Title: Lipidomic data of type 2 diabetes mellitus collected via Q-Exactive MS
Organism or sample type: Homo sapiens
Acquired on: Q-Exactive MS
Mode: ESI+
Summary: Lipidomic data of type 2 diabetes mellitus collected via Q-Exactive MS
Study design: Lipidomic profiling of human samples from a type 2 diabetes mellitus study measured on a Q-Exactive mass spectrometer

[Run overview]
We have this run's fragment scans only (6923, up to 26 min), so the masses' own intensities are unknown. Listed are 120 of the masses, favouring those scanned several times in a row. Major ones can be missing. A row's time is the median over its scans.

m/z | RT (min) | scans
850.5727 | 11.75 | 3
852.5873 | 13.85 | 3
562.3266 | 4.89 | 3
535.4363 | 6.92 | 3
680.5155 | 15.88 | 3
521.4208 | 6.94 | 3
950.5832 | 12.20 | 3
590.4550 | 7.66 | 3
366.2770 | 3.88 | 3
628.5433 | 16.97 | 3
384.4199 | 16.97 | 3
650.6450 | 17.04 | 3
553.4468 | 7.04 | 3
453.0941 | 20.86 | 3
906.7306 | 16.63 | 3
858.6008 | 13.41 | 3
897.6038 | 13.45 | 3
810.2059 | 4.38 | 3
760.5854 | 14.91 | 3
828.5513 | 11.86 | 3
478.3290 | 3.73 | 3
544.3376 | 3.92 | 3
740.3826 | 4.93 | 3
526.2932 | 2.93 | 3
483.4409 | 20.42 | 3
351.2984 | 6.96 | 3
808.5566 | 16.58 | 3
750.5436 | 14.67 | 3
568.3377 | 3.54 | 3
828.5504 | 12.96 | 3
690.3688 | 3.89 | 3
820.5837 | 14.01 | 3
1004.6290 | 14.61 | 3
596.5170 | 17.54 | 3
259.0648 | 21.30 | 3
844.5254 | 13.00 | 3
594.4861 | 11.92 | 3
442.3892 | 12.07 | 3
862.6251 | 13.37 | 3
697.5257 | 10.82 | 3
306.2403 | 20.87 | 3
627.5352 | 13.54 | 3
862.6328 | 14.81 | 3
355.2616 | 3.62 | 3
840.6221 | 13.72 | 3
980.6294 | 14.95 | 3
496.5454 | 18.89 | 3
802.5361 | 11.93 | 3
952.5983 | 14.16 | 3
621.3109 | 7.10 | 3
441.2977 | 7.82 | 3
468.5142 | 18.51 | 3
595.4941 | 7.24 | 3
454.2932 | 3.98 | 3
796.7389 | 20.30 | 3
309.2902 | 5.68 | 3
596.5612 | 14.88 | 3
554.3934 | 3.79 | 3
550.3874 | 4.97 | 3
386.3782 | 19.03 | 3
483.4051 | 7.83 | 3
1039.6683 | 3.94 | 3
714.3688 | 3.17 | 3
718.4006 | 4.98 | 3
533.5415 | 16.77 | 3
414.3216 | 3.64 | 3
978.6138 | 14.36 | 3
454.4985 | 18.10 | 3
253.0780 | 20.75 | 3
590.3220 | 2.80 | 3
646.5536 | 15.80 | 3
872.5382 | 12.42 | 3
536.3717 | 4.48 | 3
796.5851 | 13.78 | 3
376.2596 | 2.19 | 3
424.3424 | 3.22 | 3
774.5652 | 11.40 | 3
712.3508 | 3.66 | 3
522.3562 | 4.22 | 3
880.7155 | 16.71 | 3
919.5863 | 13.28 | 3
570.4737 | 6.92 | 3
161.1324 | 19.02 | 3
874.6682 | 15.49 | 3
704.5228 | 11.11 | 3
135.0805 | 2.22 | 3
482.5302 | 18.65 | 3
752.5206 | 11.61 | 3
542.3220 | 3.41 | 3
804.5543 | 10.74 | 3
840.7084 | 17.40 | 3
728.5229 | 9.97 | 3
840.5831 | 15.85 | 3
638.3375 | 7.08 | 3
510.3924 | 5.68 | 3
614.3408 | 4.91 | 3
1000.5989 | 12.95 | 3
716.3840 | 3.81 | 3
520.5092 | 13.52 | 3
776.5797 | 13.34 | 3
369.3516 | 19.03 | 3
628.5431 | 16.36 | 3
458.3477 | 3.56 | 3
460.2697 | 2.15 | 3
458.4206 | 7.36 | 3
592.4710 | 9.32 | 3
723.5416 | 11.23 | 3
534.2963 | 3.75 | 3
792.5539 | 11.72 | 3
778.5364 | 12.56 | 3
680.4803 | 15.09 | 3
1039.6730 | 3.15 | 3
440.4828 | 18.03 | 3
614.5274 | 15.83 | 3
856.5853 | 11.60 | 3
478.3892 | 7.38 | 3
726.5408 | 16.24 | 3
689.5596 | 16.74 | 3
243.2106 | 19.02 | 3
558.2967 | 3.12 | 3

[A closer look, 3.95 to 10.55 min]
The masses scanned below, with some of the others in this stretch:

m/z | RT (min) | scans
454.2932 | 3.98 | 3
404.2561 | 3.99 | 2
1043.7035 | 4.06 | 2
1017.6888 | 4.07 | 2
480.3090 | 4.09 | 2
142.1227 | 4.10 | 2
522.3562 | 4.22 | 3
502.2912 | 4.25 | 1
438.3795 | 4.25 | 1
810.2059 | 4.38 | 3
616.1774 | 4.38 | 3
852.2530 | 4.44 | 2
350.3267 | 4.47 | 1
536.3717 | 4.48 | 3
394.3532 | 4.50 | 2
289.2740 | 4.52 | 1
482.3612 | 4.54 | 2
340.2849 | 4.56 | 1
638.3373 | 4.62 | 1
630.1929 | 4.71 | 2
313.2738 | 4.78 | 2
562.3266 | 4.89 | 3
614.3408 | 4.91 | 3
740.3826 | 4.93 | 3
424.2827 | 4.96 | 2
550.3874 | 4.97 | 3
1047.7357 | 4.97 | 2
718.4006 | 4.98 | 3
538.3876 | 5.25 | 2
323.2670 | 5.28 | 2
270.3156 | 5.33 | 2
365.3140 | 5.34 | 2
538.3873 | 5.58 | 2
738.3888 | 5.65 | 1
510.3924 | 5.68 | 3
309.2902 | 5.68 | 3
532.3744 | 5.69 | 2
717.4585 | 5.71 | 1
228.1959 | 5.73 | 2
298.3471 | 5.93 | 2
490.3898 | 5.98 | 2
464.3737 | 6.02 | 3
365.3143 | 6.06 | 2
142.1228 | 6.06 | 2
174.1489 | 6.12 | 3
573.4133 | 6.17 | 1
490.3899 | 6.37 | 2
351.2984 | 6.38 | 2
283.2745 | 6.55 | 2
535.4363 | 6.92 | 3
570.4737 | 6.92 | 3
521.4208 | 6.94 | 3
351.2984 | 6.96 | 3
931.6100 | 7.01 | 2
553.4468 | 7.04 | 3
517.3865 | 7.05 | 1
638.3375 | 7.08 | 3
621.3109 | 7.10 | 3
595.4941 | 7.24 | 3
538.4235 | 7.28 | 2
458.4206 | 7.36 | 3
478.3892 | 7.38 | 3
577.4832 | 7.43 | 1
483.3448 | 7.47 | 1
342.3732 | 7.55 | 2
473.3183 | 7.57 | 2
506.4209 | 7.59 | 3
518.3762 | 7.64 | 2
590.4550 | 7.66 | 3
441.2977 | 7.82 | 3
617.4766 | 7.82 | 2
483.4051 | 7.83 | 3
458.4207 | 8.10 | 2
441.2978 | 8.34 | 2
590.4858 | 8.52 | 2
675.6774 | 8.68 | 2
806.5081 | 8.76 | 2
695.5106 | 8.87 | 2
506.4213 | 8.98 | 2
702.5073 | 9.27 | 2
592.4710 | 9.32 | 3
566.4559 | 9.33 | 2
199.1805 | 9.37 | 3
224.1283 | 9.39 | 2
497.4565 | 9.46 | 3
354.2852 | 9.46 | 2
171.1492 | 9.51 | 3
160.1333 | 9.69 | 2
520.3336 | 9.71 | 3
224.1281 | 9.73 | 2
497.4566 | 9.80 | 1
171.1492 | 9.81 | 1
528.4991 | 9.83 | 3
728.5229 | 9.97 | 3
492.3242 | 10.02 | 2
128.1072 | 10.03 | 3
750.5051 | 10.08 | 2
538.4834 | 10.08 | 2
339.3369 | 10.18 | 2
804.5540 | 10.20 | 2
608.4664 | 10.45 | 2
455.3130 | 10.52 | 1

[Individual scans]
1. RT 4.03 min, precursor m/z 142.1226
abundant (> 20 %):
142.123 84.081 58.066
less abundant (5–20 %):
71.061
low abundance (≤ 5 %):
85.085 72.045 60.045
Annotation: C8H16NO+; most likely C8H15NO as [M+H]+. No structure assigned.
Fragment ions: 58.066 = C3H8N+ (loss of C5H8O); 84.081 = C5H10N+ (loss of C3H6O); 142.123 = precursor

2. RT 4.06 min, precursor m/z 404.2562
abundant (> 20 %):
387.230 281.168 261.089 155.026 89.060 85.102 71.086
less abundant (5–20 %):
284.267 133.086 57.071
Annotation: C21H39ClNO4+; most likely C21H35ClO4 as [M+NH4]+. No structure assigned.
Candidates for C21H35ClO4 [M+NH4]+, with the chance of each: 2-[2-[2-(2-chloro-4-nonylphenoxy)ethoxy]ethoxy]ethanol, CCCCCCCCCc1ccc(OCCOCCOCCO)c(Cl)c1: 8%; CCCCCCC(C)(C)c1ccc(OCCOCCOCCO)c(Cl)c1 (in silico): 8%; other: 84%
Fragment ions: 57.071 = C4H9+; 71.086 = C5H11+; 85.102 = C6H13+; 155.026 = C8H8ClO+; 261.089 = C12H18ClO4+; 387.230 = C21H36ClO4+ (loss of NH3)

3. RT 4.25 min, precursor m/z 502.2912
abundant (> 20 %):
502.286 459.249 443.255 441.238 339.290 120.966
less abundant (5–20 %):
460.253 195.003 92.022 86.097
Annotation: Tentative: LPE 18:1 (C23H46NO7P, [M+Na]+). Compound class: lysophosphatidylethanolamine.
Fragment ions: 195.003 = C3H9NaO6P+; 339.290 = C21H39O3+; 441.238 = C21H39NaO6P+ (loss of C2H7NO); 459.249 = C21H41NaO7P+ (loss of C2H5N)

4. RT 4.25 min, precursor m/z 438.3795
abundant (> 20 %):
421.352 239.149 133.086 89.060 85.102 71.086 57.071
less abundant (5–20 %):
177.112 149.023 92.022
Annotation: C23H52NO6+; most likely C23H48O6 as [M+NH4]+. No structure assigned. Likely class: Organooxygen compounds.
Fragment ions: 57.071 = C4H9+; 71.086 = C5H11+; 85.102 = C6H13+

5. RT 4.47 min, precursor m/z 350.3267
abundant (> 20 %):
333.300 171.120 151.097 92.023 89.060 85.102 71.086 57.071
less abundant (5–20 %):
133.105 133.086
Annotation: Tentatively 2-[2-(2-tridecoxyethoxy)ethoxy]ethanol, CCCCCCCCCCCCCOCCOCCOCCO or a related isomer (C19H40O4, [M+NH4]+).
Candidates for C19H40O4 [M+NH4]+, with the chance of each: 2-[2-(2-tridecoxyethoxy)ethoxy]ethanol, CCCCCCCCCCCCCOCCOCCOCCO: 35%; 2-[2-[2-(11-methyldodecoxy)ethoxy]ethoxy]ethanol, CC(C)CCCCCCCCCCOCCOCCOCCO: 5%; other: 60%
Fragment ions: 57.071 = C4H9+; 71.086 = C5H11+; 85.102 = C6H13+; 151.097 = C6H15O4+

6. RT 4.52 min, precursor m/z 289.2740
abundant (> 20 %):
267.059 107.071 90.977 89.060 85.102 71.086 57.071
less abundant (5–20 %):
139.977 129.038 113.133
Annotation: C17H37O3+; most likely C17H36O3 as [M+H]+. No structure assigned. Likely class: Organooxygen compounds.
Candidates for C17H36O3 [M+H]+, with the chance of each: 2-(2-tridecoxyethoxy)ethanol, CCCCCCCCCCCCCOCCOCCO: 27%; other: 73%
Fragment ions: 57.071 = C4H9+; 71.086 = C5H11+; 85.102 = C6H13+; 107.071 = C4H11O3+; 113.133 = C8H17+

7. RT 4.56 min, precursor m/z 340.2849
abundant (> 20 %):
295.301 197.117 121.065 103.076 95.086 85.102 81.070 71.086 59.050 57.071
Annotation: Composition C20H38NO3+; not identified further.
Fragment ions: 57.071 = C4H9+; 59.050 = C3H7O+; 71.086 = C5H11+; 81.070 = C6H9+; 85.102 = C6H13+; 95.086 = C7H11+; 103.076 = C5H11O2+; 121.065 = C8H9O+; 197.117 = C11H17O3+

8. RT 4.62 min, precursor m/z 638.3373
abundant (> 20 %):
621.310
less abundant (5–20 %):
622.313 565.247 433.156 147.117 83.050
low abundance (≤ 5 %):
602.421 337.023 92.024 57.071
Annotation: Ion C27H53NNaO14+; neutral C27H53NO14, RDBE 2; structure open.
Fragment ions: 57.071 = C4H9+; 83.050 = C5H7O+; 147.117 = C11H15+; 433.156 = C15H29O14+; 565.247 = C23H42NaO14+ (loss of C4H11N); 621.310 = C27H50NaO14+ (loss of NH3)

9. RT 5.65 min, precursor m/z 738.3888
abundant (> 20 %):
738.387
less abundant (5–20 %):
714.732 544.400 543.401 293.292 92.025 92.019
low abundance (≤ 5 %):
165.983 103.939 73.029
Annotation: Tentative composition C42H57KN3O6+. Another ion of the same compound would help confirm this.

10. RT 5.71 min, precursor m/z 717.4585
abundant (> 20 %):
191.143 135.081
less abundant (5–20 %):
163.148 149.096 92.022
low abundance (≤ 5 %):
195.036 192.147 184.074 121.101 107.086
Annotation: Likely Antioxidant TH-1790, Cc1cc(C(C)(C)C)c(O)c(C)c1Cn1c(=O)n(Cc2c(C)cc(C(C)(C)C)c(O)c2C)c(=O)n(Cc2c(C)cc(C(C)(C)C)c(O)c2C)c1=O (C42H57N3O6, [M+NH4]+).
Candidates for C42H57N3O6 [M+NH4]+, with the chance of each: Antioxidant TH-1790, Cc1cc(C(C)(C)C)c(O)c(C)c1Cn1c(=O)n(Cc2c(C)cc(C(C)(C)C)c(O)c2C)c(=O)n(Cc2c(C)cc(C(C)(C)C)c(O)c2C)c1=O: 81%; other: 19%
Fragment ions: 135.081 = C9H11O+; 149.096 = C10H13O+; 163.148 = C12H19+; 191.143 = C13H19O+ (*Cc1c(C)cc(C(C)(C)C)c(O)c1C)

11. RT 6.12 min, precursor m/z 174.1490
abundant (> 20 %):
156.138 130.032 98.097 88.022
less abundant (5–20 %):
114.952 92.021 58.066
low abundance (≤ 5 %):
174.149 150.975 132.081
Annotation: Composition C9H20NO2+; not identified further.
Fragment ions: 58.066 = C3H8N+; 98.097 = C6H12N+ (loss of C3H8O2); 156.138 = C9H18NO+ (loss of H2O); 174.149 = precursor

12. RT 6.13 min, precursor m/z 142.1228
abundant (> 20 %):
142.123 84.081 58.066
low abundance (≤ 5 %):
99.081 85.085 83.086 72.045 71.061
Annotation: C8H16NO+; most likely C8H15NO as [M+H]+. No structure assigned.
Fragment ions: 58.066 = C3H8N+ (loss of C5H8O); 72.045 = C3H6NO+ (loss of C5H10); 84.081 = C5H10N+ (loss of C3H6O); 142.123 = precursor

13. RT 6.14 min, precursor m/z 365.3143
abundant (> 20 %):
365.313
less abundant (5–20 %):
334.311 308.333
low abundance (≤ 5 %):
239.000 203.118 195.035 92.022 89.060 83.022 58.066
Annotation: Small ions: 89.060 C4H9O2+, 58.066 C3H8N+. Often a marker: 89.060 (polyethylene glycol unit); isomers are possible.

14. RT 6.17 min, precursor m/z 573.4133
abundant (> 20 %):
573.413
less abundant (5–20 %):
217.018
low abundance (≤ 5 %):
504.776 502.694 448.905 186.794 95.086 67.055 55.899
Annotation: Small ions: 95.086 C7H11+, 67.055 C5H7+.

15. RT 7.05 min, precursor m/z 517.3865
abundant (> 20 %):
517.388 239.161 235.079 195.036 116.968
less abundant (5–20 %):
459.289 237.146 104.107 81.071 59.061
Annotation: Tentative composition C30H54NaO5+. Another ion of the same compound would help confirm this. Much of the strong signal is not assigned to this ion.

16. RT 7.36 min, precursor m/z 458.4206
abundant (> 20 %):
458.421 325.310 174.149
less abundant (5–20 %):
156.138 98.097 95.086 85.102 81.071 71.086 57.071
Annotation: Composition C27H56NO4+; not identified further. Likely class: Fatty Acyls.
Fragment ions: 57.071 = C4H9+; 71.086 = C5H11+; 81.071 = C6H9+; 85.102 = C6H13+; 95.086 = C7H11+; 98.097 = C6H12N+; 156.138 = C9H18NO+; 174.149 = C9H20NO2+; 325.310 = C21H41O2+; 458.421 = precursor

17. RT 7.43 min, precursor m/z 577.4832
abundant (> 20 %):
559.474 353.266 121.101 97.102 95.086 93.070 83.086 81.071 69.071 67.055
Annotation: Composition C36H65O5+; not identified further.
Fragment ions: 67.055 = C5H7+; 69.071 = C5H9+; 81.071 = C6H9+; 83.086 = C6H11+; 93.070 = C7H9+; 95.086 = C7H11+; 97.102 = C7H13+; 121.101 = C9H13+; 559.474 = C36H63O4+ (loss of H2O)

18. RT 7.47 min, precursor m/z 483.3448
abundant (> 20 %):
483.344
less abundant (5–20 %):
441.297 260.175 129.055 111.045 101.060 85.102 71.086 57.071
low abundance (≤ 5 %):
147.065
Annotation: Composition C29H48NaO4+; not identified further. Another ion of the same compound would help confirm this.
Fragment ions: 57.071 = C4H9+; 71.086 = C5H11+; 85.102 = C6H13+; 101.060 = C5H9O2+; 111.045 = C6H7O2+; 129.055 = C6H9O3+; 147.065 = C6H11O4+; 483.344 = precursor

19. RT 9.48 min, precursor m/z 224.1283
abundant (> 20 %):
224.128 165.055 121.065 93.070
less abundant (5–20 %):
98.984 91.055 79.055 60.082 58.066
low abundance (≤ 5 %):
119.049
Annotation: Composition C12H18NO3+; not identified further.
Candidates for C12H18NO3 [M]+, with the chance of each: tyrosine betaine, C[N+](C)(C)C(Cc1ccc(O)cc1)C(=O)O: 10%; C[N+](C)(C)CC(OC(=O)O)c1ccccc1 (in silico): 5%; other: 85%
Fragment ions: 58.066 = C3H8N+; 60.082 = C3H10N+; 79.055 = C6H7+; 91.055 = C7H7+; 93.070 = C7H9+; 119.049 = C8H7O+; 121.065 = C8H9O+; 165.055 = C9H9O3+ (loss of C3H9N); 224.128 = precursor

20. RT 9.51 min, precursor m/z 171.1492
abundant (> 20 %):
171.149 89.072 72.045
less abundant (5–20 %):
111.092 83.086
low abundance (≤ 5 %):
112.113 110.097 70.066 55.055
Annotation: C9H19N2O+; most likely C9H18N2O as [M+H]+. No structure assigned.
Candidates for C9H18N2O [M+H]+, with the chance of each: 3-Cyclohexyl-1,1-dimethylurea, CN(C)C(=O)NC1CCCCC1: 28%; other: 72%
Fragment ions: 55.055 = C4H7+; 70.066 = C4H8N+; 72.045 = C3H6NO+ (loss of C6H13N); 83.086 = C6H11+ (loss of C3H8N2O); 89.072 = C3H9N2O+ (loss of C6H10); 110.097 = C7H12N+ (loss of C2H7NO); 111.092 = C6H11N2+ (loss of C3H8O); 112.113 = C7H14N+ (loss of C2H5NO); 171.149 = precursor

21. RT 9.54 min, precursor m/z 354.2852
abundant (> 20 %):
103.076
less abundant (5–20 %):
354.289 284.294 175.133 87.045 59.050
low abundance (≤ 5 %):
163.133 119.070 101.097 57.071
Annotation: C17H40NO6+; most likely C17H36O6 as [M+NH4]+. No structure assigned. Likely class: Organooxygen compounds.
Candidates for C17H36O6 [M+NH4]+, with the chance of each: CCCCOCCOCCOCOCCOCCOCCCC: 42%; other: 58%
Fragment ions: 57.071 = C4H9+; 59.050 = C3H7O+; 87.045 = C4H7O2+; 103.076 = C5H11O2+; 175.133 = C9H19O3+; 354.289 = precursor

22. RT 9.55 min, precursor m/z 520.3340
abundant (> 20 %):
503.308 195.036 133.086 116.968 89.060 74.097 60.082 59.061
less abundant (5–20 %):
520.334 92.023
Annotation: Composition C22H50NO12+; not identified further.
Fragment ions: 89.060 = C4H9O2+; 133.086 = C6H13O3+; 503.308 = C22H47O12+ (loss of NH3); 520.334 = precursor

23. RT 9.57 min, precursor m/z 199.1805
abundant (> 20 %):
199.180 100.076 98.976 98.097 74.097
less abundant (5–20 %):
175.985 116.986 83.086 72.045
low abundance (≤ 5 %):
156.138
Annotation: C11H23N2O+; most likely C11H22N2O as [M+H]+. No structure assigned.
Candidates for C11H22N2O [M+H]+, with the chance of each: 3-cyclohexyl-1,1-diethylurea, CCN(CC)C(=O)NC1CCCCC1: 14%; other: 86%
Fragment ions: 72.045 = C3H6NO+; 74.097 = C4H12N+; 83.086 = C6H11+; 98.097 = C6H12N+; 100.076 = C5H10NO+ (loss of C6H13N); 199.180 = precursor

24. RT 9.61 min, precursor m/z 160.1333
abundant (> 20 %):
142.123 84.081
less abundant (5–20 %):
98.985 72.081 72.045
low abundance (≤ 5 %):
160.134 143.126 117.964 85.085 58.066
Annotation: Composition C8H18NO2+; not identified further.
Fragment ions: 72.045 = C3H6NO+ (loss of C5H12O); 72.081 = C4H10N+ (loss of C4H8O2); 84.081 = C5H10N+ (loss of C3H8O2); 142.123 = C8H16NO+ (loss of H2O); 160.134 = precursor

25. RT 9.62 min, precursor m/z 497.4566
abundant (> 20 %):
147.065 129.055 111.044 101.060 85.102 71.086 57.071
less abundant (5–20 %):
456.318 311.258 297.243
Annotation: Composition C31H61O4+; not identified further. Likely class: Fatty Acyls.
Fragment ions: 57.071 = C4H9+; 71.086 = C5H11+; 85.102 = C6H13+; 101.060 = C5H9O2+; 111.044 = C6H7O2+; 129.055 = C6H9O3+; 147.065 = C6H11O4+; 297.243 = C18H33O3+

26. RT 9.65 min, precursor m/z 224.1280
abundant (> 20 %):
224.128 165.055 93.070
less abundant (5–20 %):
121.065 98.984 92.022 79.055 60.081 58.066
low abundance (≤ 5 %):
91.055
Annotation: Composition C12H18NO3+; not identified further.
Candidates for C12H18NO3 [M]+, with the chance of each: tyrosine betaine, C[N+](C)(C)C(Cc1ccc(O)cc1)C(=O)O: 10%; C[N+](C)(C)CC(OC(=O)O)c1ccccc1 (in silico): 5%; other: 85%
Fragment ions: 58.066 = C3H8N+; 60.081 = C3H10N+; 79.055 = C6H7+; 91.055 = C7H7+; 93.070 = C7H9+; 121.065 = C8H9O+; 165.055 = C9H9O3+ (loss of C3H9N); 224.128 = precursor

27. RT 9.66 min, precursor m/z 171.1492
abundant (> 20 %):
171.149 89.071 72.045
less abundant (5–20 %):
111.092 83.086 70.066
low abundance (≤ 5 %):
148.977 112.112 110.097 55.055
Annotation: C9H19N2O+; most likely C9H18N2O as [M+H]+. No structure assigned.
Candidates for C9H18N2O [M+H]+, with the chance of each: 3-Cyclohexyl-1,1-dimethylurea, CN(C)C(=O)NC1CCCCC1: 28%; other: 72%
Fragment ions: 55.055 = C4H7+; 70.066 = C4H8N+; 72.045 = C3H6NO+ (loss of C6H13N); 83.086 = C6H11+ (loss of C3H8N2O); 89.071 = C3H9N2O+ (loss of C6H10); 111.092 = C6H11N2+ (loss of C3H8O); 112.112 = C7H14N+ (loss of C2H5NO); 171.149 = precursor

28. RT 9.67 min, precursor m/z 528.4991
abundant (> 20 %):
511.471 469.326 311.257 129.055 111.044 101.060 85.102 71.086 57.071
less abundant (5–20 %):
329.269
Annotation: C32H66NO4+; most likely C32H62O4 as [M+NH4]+. No structure assigned. Likely class: Fatty Acyls.
Candidates for C32H62O4 [M+NH4]+, with the chance of each: bis(11-methyldodecyl) hexanedioate, CC(C)CCCCCCCCCCOC(=O)CCCCC(=O)OCCCCCCCCCCC(C)C: 23%; ditridecyl hexanedioate, CCCCCCCCCCCCCOC(=O)CCCCC(=O)OCCCCCCCCCCCCC: 6%; bis(3-butylnonyl) hexanedioate, CCCCCCC(CCCC)CCOC(=O)CCCCC(=O)OCCC(CCCC)CCCCCC: 5%; other: 66%
Fragment ions: 57.071 = C4H9+; 71.086 = C5H11+; 85.102 = C6H13+; 101.060 = C5H9O2+; 111.044 = C6H7O2+; 129.055 = C6H9O3+; 329.269 = C19H37O4+

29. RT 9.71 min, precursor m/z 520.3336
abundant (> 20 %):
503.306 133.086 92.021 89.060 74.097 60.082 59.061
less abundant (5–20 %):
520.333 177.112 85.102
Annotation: Composition C22H50NO12+; not identified further. Likely class: Organooxygen compounds.
Fragment ions: 85.102 = C6H13+; 89.060 = C4H9O2+; 133.086 = C6H13O3+; 177.112 = C8H17O4+; 520.333 = precursor

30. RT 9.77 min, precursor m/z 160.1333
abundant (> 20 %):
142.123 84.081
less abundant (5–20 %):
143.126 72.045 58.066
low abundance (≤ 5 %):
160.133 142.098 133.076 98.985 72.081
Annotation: Composition C8H18NO2+; not identified further.
Fragment ions: 58.066 = C3H8N+; 72.045 = C3H6NO+ (loss of C5H12O); 84.081 = C5H10N+ (loss of C3H8O2); 142.123 = C8H16NO+ (loss of H2O); 160.133 = precursor

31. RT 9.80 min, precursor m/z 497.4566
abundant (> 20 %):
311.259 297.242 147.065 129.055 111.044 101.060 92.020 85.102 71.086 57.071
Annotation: Composition C31H61O4+; not identified further. Likely class: Fatty Acyls.
Fragment ions: 57.071 = C4H9+; 71.086 = C5H11+; 85.102 = C6H13+; 101.060 = C5H9O2+; 111.044 = C6H7O2+; 129.055 = C6H9O3+; 147.065 = C6H11O4+; 311.259 = C19H35O3+

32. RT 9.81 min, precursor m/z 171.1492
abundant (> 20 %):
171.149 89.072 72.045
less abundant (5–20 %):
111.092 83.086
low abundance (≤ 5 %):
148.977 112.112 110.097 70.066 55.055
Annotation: C9H19N2O+; most likely C9H18N2O as [M+H]+. No structure assigned.
Candidates for C9H18N2O [M+H]+, with the chance of each: 3-Cyclohexyl-1,1-dimethylurea, CN(C)C(=O)NC1CCCCC1: 28%; other: 72%
Fragment ions: 70.066 = C4H8N+; 72.045 = C3H6NO+ (loss of C6H13N); 83.086 = C6H11+ (loss of C3H8N2O); 89.072 = C3H9N2O+ (loss of C6H10); 110.097 = C7H12N+ (loss of C2H7NO); 111.092 = C6H11N2+ (loss of C3H8O); 171.149 = precursor

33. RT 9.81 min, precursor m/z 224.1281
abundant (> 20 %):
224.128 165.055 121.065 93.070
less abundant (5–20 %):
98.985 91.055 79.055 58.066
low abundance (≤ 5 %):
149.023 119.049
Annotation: Composition C12H18NO3+; not identified further.
Candidates for C12H18NO3 [M]+, with the chance of each: tyrosine betaine, C[N+](C)(C)C(Cc1ccc(O)cc1)C(=O)O: 10%; C[N+](C)(C)CC(OC(=O)O)c1ccccc1 (in silico): 5%; other: 85%
Fragment ions: 58.066 = C3H8N+; 79.055 = C6H7+; 91.055 = C7H7+; 93.070 = C7H9+; 119.049 = C8H7O+; 121.065 = C8H9O+; 165.055 = C9H9O3+ (loss of C3H9N); 224.128 = precursor

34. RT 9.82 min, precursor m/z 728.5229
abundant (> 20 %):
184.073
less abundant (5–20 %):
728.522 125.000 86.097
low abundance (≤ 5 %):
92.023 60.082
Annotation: Level 3: PC 32:3 | C40H74NO8P | [M+H]+.
Fragment ions: 86.097 = C5H12N+; 125.000 = C2H6O4P+; 184.073 = C5H15NO4P+; 728.522 = precursor

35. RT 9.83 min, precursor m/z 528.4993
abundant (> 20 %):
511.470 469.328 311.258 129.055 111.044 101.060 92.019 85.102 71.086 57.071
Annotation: C32H66NO4+; most likely C32H62O4 as [M+NH4]+. No structure assigned. Likely class: Fatty Acyls.
Candidates for C32H62O4 [M+NH4]+, with the chance of each: bis(11-methyldodecyl) hexanedioate, CC(C)CCCCCCCCCCOC(=O)CCCCC(=O)OCCCCCCCCCCC(C)C: 23%; ditridecyl hexanedioate, CCCCCCCCCCCCCOC(=O)CCCCC(=O)OCCCCCCCCCCCCC: 6%; bis(3-butylnonyl) hexanedioate, CCCCCCC(CCCC)CCOC(=O)CCCCC(=O)OCCC(CCCC)CCCCCC: 5%; other: 66%
Fragment ions: 57.071 = C4H9+; 71.086 = C5H11+; 85.102 = C6H13+; 101.060 = C5H9O2+; 111.044 = C6H7O2+; 129.055 = C6H9O3+

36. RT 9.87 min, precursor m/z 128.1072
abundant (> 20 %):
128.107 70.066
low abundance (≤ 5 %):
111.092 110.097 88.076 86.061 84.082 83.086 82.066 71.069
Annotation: Composition C7H14NO+; not identified further.
Fragment ions: 70.066 = C4H8N+ (loss of C3H6O); 84.082 = C5H10N+ (loss of C2H4O); 110.097 = C7H12N+ (loss of H2O); 128.107 = precursor

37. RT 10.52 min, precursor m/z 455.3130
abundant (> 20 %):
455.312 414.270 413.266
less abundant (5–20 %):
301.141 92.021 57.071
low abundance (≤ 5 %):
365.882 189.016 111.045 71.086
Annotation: Composition C27H44NaO4+; not identified further. Another ion of the same compound would help confirm this.

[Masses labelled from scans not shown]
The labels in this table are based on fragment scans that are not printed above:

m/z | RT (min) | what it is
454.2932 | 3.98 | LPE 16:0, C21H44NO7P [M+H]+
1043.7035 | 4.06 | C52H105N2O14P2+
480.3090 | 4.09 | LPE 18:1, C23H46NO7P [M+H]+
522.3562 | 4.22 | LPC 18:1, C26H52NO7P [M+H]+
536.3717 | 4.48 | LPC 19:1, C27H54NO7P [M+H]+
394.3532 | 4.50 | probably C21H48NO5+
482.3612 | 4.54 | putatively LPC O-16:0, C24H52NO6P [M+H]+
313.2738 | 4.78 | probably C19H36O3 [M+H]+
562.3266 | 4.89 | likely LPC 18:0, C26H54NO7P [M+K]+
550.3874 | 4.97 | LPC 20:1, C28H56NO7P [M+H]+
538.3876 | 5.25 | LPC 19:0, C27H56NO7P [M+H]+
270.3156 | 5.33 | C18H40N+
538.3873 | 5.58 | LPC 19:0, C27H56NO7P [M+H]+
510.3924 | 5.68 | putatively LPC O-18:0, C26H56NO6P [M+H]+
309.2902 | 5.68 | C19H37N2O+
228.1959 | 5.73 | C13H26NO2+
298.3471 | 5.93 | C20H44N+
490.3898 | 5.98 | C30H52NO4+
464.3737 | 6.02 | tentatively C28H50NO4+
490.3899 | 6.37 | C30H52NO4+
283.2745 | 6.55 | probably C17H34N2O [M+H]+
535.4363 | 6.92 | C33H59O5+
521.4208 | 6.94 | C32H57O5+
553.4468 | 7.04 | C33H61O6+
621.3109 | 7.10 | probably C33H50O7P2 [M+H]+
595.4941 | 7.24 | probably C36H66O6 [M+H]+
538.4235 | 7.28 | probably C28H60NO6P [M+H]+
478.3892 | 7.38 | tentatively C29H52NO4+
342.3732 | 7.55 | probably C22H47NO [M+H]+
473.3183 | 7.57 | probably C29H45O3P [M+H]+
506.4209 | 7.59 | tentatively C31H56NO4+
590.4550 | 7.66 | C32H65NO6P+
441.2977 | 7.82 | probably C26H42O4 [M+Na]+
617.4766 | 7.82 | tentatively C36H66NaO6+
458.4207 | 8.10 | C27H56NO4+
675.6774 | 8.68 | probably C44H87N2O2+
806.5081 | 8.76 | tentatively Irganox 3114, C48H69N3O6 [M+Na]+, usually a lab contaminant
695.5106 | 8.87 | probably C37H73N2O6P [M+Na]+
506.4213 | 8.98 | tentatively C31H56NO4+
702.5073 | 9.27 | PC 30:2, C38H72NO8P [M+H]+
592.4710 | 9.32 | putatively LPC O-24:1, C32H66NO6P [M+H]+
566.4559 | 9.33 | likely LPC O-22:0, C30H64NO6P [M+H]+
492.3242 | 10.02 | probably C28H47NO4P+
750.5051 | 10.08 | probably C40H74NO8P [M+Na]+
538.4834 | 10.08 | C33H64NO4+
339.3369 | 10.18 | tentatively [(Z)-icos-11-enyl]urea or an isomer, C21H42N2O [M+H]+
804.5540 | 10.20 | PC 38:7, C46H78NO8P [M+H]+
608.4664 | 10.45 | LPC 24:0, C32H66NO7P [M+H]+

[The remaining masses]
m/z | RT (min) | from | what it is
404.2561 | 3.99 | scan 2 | probably C21H35ClO4 [M+NH4]+
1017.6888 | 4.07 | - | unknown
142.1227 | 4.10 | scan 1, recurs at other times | probably C8H15NO [M+H]+ (perhaps background, or a peak's tail)
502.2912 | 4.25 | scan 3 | tentatively LPE 18:1 or an isomer, C23H46NO7P [M+Na]+
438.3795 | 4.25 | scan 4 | probably C23H48O6 [M+NH4]+
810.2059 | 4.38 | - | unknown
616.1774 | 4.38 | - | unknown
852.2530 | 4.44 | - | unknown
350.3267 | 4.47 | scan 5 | tentatively 2-[2-(2-tridecoxyethoxy)ethoxy]ethanol or an isomer, C19H40O4 [M+NH4]+, usually a lab contaminant
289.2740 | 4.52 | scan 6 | probably C17H36O3 [M+H]+
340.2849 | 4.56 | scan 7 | C20H38NO3+
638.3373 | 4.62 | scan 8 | C27H53NNaO14+
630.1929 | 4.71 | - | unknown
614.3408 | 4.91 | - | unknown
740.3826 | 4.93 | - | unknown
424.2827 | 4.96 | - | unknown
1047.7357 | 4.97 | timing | probably [2M+H]+ of the molecule that gives 562.3266 (likely LPC 18:0)
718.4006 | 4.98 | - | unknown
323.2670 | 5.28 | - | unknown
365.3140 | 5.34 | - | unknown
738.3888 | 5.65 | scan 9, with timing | probably [M+K]+ of the molecule that gives 717.4585 (likely Antioxidant TH-1790), usually a lab contaminant
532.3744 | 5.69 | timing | probably [M+Na]+ of the molecule that gives 510.3924 (putatively LPC O-18:0)
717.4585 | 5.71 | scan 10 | likely Antioxidant TH-1790, C42H57N3O6 [M+NH4]+, usually a lab contaminant
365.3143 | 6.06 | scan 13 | unknown
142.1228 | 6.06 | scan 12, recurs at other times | probably C8H15NO [M+H]+ (perhaps background, or a peak's tail)
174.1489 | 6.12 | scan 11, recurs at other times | C9H20NO2+ (perhaps background, or a peak's tail)
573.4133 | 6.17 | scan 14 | unknown
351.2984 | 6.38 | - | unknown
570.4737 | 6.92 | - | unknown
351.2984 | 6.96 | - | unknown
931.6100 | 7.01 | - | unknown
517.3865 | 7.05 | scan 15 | tentatively C30H54NaO5+ (the spectrum may be mixed)
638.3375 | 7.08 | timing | probably [M+NH4]+ of the molecule that gives 621.3109 (C33H50O7P2)
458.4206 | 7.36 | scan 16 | C27H56NO4+
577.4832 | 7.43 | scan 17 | C36H65O5+
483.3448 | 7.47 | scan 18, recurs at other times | probably C29H48NaO4+ (perhaps background, or a peak's tail)
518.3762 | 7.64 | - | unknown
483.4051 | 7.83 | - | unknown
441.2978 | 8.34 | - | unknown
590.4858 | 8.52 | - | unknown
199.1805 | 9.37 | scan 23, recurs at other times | probably C11H22N2O [M+H]+ (perhaps background, or a peak's tail)
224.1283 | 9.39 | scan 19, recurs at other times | C12H18NO3+ (perhaps background, or a peak's tail)
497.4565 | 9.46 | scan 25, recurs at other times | C31H61O4+ (perhaps background, or a peak's tail)
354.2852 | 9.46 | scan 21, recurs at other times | probably C17H36O6 [M+NH4]+ (perhaps background, or a peak's tail)
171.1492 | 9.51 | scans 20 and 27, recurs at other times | probably C9H18N2O [M+H]+ (perhaps background, or a peak's tail)
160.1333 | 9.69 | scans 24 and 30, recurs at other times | C8H18NO2+ (perhaps background, or a peak's tail)
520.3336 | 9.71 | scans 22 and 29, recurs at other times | C22H50NO12+ (perhaps background, or a peak's tail)
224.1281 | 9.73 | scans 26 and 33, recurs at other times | C12H18NO3+ (perhaps background, or a peak's tail)
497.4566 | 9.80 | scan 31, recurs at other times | C31H61O4+ (perhaps background, or a peak's tail)
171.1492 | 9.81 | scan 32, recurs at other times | probably C9H18N2O [M+H]+ (perhaps background, or a peak's tail)
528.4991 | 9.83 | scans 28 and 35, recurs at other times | probably C32H62O4 [M+NH4]+ (perhaps background, or a peak's tail)
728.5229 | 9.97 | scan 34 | PC 32:3, C40H74NO8P [M+H]+
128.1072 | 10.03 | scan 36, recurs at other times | C7H14NO+ (perhaps background, or a peak's tail)
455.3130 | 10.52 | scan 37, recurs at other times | probably C27H44NaO4+ (perhaps background, or a peak's tail)

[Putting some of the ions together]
- At 4.89 min, 2 masses probably come from one molecule, likely LPC 18:0 (C26H54NO7P): 562.3266 [M+K]+ and 1047.7357 [2M+H]+.
- At 5.68 min, 2 masses probably come from one molecule, putatively LPC O-18:0 (C26H56NO6P): 510.3924 [M+H]+ and 532.3744 [M+Na]+.
- At 5.71 min, 2 masses probably come from one molecule, likely Antioxidant TH-1790 (C42H57N3O6), usually a lab contaminant: 717.4585 [M+NH4]+ and 738.3888 [M+K]+.
- At 7.10 min, 2 masses probably come from one molecule, C33H50O7P2: 621.3109 [M+H]+ and 638.3375 [M+NH4]+.